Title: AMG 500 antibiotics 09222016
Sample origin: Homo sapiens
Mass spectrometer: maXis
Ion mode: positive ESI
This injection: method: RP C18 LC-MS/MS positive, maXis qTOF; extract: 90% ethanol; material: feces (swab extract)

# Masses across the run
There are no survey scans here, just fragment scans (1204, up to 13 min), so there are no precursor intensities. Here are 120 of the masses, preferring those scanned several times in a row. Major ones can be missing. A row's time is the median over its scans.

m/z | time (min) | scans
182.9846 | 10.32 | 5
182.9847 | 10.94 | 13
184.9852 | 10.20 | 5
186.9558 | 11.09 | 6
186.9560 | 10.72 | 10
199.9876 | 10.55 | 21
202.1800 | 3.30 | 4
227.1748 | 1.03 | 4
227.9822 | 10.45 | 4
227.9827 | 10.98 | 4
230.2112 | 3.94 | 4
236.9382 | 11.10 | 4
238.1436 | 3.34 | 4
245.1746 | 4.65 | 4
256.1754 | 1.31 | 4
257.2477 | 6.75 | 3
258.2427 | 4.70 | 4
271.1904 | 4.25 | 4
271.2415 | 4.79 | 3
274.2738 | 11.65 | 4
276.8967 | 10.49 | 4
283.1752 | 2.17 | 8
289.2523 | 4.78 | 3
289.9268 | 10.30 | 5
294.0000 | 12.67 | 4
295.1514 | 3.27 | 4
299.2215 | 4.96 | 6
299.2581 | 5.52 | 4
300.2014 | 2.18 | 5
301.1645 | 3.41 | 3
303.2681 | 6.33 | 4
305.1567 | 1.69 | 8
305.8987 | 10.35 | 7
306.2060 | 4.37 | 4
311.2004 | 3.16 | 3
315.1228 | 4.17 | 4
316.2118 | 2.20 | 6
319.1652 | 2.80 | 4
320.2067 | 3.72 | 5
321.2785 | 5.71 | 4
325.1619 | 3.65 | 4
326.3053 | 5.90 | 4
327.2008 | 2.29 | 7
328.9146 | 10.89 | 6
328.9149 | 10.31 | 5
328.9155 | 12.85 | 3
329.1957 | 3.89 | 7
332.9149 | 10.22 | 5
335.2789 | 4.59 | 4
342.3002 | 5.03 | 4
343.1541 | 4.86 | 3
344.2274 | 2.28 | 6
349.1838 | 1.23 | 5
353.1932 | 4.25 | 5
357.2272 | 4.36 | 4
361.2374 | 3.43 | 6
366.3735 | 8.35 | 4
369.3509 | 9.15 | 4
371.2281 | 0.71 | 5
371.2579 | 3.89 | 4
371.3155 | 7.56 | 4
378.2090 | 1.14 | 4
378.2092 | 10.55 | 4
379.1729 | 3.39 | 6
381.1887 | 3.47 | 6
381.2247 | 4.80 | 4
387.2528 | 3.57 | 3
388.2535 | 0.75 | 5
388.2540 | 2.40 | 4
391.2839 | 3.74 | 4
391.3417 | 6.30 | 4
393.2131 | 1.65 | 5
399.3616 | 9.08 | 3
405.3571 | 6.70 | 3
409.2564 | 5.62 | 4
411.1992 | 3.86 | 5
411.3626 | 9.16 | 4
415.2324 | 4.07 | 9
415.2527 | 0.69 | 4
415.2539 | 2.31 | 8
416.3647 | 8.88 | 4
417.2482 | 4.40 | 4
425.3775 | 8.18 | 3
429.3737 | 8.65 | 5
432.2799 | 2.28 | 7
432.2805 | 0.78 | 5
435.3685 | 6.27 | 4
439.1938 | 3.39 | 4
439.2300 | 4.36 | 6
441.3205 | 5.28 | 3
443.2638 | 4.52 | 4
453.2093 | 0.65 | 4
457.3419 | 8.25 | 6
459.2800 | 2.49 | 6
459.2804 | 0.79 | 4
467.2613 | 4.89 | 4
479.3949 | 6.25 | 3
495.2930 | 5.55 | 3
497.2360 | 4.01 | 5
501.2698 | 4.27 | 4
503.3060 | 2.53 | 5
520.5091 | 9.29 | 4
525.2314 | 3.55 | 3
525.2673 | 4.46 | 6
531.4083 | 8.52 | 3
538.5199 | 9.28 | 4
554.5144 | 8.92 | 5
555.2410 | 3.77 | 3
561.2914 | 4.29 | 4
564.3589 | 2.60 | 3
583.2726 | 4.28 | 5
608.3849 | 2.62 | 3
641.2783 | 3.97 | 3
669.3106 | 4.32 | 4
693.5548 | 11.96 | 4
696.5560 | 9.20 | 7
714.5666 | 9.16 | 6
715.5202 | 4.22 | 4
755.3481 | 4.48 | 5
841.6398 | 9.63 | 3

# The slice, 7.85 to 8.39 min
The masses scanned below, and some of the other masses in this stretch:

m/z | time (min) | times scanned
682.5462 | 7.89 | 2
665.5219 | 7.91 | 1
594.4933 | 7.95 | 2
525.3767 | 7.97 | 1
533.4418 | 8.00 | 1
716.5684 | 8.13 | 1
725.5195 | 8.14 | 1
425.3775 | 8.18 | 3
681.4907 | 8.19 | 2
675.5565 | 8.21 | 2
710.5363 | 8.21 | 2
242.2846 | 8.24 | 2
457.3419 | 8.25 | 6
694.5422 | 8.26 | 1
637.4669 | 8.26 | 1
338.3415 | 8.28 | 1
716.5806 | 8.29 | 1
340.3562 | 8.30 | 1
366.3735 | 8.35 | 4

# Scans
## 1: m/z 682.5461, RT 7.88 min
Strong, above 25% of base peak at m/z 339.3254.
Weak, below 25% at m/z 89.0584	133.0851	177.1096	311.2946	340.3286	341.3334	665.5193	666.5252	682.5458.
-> Ion C36H76NO10+, likely [M+NH4]+ of C36H72O10; structure open.

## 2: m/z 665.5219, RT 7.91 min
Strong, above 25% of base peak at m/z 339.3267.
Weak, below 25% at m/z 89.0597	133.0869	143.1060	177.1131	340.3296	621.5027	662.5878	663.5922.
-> Comes out with scan 1, and together they fit one molecule, C36H72O10, as [M+NH4]+ there and [M+H]+ here. That would make the ion C36H73O10+.

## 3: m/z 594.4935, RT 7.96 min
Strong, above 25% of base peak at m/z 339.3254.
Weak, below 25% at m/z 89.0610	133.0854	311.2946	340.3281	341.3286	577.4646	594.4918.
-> Ion C32H68NO8+, likely [M+NH4]+ of C32H64O8; structure open. Some main peaks are unassigned, so the spectrum may be mixed.

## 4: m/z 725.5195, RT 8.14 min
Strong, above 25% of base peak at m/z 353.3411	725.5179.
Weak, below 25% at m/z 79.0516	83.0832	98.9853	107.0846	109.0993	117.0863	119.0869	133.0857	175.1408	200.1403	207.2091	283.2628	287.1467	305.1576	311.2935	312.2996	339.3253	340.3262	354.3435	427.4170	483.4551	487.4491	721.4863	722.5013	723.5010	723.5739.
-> Small ions: 133.0857 C6H13O3+, 107.0846 C8H11+.

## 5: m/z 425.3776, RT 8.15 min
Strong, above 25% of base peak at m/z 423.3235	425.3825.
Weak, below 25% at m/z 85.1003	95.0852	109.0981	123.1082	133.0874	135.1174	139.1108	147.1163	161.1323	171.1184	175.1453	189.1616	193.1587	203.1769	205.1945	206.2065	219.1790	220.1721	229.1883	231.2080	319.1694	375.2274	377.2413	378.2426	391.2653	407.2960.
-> Best ion formula, uncertain: C30H49O+. Some main peaks are unassigned, so the spectrum may be mixed.

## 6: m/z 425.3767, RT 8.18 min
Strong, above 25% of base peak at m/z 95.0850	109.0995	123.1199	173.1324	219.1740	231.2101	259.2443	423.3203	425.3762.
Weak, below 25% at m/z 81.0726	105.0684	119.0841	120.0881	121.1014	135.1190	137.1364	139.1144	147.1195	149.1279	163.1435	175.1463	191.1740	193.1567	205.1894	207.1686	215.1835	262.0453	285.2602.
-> Composition C30H49O+; not identified further. Some main peaks are unassigned, so the spectrum may be mixed.

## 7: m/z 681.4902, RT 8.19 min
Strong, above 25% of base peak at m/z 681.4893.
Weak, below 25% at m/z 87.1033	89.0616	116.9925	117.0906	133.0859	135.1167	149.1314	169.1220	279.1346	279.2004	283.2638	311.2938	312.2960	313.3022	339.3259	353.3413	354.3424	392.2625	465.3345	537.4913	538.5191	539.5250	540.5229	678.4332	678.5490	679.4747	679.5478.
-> Small ions: 169.1220 C10H17O2+, 149.1314 C11H17+, 135.1167 C10H15+, 117.0906 C6H13O2+.

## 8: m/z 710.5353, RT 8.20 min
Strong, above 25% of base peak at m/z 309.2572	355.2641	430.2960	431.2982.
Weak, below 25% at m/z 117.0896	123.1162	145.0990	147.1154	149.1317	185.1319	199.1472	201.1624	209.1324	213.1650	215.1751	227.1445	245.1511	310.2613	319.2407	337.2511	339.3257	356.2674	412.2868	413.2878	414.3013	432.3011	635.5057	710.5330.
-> Small ions: 149.1317 C11H17+, 147.1154 C11H15+.

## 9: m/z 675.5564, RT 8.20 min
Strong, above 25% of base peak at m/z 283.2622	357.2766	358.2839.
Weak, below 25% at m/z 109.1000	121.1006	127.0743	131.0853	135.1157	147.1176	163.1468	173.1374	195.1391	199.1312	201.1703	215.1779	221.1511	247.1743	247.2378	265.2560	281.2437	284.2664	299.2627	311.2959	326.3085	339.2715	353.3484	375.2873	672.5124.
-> Ion C42H75O6+, likely [M+H]+ of C42H74O6; structure open. Confidence 0.82.
Possible structures for C42H74O6 [M+H]+ (probability): 8% CCCCCCC(O)CCCCCCCCCCC(=O)OC1CCC2(C)C(CCC3C2CC(O)C2(C)C(C(C)CCC(=O)O)CCC32)C1 (in silico); 6% CCCCCCC(O)CCCCCCCCCCC(=O)OC1CCC2(C)C(C1)CC(O)C1C2CCC2(C)C(C(C)CCC(=O)O)CCC12 (in silico); 86% none of these
Peak formulas, by exact mass: m/z 109.1000 C8H13+; m/z 121.1006 C9H13+; m/z 127.0743 C7H11O2+; m/z 131.0853 C10H11+; m/z 135.1157 C10H15+; m/z 163.1468 C12H19+; m/z 199.1312 C11H19O3+; m/z 215.1779 C16H23+; m/z 283.2622 C18H35O2+; m/z 357.2766 C24H37O2+; m/z 358.2839 C24H38O2+•; m/z 375.2873 C24H39O3+

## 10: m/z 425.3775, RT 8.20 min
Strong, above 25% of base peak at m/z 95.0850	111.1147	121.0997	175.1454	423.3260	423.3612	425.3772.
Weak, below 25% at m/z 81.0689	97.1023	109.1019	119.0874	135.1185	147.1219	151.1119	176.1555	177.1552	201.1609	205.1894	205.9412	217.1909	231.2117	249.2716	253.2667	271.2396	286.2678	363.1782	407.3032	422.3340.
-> Best ion formula, uncertain: C30H49O+. Some main peaks are unassigned, so the spectrum may be mixed.

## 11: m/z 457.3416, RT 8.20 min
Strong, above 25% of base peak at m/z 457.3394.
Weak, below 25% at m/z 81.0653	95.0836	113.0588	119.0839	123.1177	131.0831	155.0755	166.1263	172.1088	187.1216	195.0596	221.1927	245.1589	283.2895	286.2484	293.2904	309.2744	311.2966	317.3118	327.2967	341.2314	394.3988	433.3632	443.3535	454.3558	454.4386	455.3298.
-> Best ion formula, uncertain: C24H51NaO4P+. Another ion of the same compound would help confirm this.

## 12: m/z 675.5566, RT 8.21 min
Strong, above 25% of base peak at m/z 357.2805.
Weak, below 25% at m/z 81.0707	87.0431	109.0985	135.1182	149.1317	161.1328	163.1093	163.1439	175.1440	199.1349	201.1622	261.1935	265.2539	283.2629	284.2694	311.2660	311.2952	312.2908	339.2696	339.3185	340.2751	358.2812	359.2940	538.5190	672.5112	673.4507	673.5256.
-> Best ion formula, uncertain: C42H75O6+. This scan alone may not settle the call.

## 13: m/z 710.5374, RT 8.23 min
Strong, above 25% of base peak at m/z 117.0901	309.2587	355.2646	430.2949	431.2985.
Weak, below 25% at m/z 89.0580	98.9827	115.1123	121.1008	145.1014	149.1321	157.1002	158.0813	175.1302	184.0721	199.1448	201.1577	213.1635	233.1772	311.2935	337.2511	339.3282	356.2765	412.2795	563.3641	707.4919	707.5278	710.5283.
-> Small ions: 157.1002 C12H13+, 149.1321 C11H17+, 121.1008 C9H13+, 117.0901 C6H13O2+.

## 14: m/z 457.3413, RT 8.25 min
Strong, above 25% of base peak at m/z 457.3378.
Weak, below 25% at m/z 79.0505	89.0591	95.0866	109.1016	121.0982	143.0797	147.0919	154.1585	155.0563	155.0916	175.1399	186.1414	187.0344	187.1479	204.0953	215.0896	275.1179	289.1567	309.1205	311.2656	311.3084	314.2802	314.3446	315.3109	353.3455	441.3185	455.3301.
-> Best ion formula, uncertain: C24H51NaO4P+. Another ion of the same compound would help confirm this.

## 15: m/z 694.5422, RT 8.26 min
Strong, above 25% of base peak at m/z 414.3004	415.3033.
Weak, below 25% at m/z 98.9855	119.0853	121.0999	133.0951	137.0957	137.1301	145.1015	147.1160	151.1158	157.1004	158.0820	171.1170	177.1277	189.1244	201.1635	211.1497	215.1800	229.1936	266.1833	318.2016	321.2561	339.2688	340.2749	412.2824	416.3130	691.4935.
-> Small ions: 157.1004 C12H13+, 147.1160 C11H15+, 137.0957 C9H13O+, 121.0999 C9H13+, 119.0853 C9H11+.

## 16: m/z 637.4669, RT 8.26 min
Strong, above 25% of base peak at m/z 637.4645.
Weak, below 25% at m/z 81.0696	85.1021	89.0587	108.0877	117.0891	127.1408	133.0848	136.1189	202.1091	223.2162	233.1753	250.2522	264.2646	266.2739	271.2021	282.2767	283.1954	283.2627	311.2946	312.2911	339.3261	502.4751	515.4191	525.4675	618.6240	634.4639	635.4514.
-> Small ions: 89.0587 C4H9O2+, 81.0696 C6H9+.

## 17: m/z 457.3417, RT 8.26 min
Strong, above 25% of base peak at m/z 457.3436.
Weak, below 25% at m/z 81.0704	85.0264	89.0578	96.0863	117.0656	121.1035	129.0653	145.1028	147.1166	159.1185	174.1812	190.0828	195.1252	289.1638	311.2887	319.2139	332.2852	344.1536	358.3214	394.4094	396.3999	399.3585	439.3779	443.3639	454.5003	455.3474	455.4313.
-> Small ions: 147.1166 C11H15+, 129.0653 C5H9N2O2+, 117.0656 C4H9N2O2+.

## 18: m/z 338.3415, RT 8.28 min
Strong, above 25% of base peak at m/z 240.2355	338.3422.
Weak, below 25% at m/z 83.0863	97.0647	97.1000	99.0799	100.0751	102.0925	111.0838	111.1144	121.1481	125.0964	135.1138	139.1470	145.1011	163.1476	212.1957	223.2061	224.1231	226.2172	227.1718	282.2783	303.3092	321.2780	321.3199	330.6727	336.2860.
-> Neutral losses: C4H8 to 282.2783. Small ions: 139.1470 C10H19+, 100.0751 C5H10NO+, 99.0799 C6H11O+, 97.1000 C7H13+, 97.0647 C6H9O+.

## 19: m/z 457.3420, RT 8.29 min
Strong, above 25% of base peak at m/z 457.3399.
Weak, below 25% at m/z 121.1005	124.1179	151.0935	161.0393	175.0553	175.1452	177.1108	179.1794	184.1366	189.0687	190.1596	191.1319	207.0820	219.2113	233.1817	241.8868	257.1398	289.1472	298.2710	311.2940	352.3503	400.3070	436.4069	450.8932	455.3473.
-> Best ion formula, uncertain: C28H45N2O3+.

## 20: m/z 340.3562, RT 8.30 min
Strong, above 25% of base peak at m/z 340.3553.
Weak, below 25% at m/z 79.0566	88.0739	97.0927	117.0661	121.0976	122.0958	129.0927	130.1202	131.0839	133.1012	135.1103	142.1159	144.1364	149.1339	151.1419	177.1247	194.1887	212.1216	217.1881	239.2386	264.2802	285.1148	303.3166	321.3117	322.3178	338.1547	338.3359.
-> Best ion formula, uncertain: C22H46NO+. This scan alone may not settle the call.

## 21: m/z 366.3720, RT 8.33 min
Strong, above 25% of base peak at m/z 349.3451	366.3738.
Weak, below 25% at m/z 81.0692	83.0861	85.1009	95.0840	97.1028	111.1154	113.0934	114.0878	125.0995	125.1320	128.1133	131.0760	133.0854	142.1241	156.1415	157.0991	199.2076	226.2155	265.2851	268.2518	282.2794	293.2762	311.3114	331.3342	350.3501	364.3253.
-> Neutral losses: H2O + NH3 to 331.3342. Small ions: 133.0854 C6H13O3+, 125.1320 C9H17+, 85.1009 C6H13+, 81.0692 C6H9+.

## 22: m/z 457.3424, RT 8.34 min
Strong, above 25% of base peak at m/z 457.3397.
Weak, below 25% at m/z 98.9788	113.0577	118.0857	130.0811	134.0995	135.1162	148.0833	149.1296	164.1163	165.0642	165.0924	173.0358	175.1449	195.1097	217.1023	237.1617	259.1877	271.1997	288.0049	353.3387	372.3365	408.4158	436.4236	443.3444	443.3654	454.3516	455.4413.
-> Best ion formula, uncertain: C24H51NaO4P+. Another ion of the same compound would help confirm this.

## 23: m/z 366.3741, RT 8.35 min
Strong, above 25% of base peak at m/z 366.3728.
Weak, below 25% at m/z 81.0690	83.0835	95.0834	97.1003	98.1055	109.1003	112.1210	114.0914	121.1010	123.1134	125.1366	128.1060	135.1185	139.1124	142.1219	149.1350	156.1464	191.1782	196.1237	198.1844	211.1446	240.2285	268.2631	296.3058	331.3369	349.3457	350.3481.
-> A weak lead: FA 24:1 amide, C24H47NO, [M+H]+.

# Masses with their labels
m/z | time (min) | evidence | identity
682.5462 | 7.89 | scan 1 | probably C36H72O10 [M+NH4]+
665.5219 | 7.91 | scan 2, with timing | probably [M+H]+ of the molecule that gives 682.5462 (C36H72O10)
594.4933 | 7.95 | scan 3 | probably C32H64O8 [M+NH4]+ (the spectrum may be mixed)
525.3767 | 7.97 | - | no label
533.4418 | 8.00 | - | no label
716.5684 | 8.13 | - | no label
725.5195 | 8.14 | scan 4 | no label
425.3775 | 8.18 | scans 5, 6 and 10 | tentatively C30H49O+ (the spectrum may be mixed)
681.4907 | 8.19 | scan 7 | no label
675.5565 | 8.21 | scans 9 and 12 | probably C42H74O6 [M+H]+
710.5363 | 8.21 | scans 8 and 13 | no label
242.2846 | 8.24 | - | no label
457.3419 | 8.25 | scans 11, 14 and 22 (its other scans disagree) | tentatively C24H51NaO4P+
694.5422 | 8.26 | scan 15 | no label
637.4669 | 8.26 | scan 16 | no label
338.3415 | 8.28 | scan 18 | no label
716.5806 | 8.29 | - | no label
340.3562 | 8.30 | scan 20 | tentatively C22H46NO+
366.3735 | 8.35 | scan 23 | tentatively FA 24:1 amide, C24H47NO [M+H]+, usually a lab contaminant

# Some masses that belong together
- At 7.89 min, 2 masses probably come from one molecule, C36H72O10: 682.5462 [M+NH4]+ and 665.5219 [M+H]+.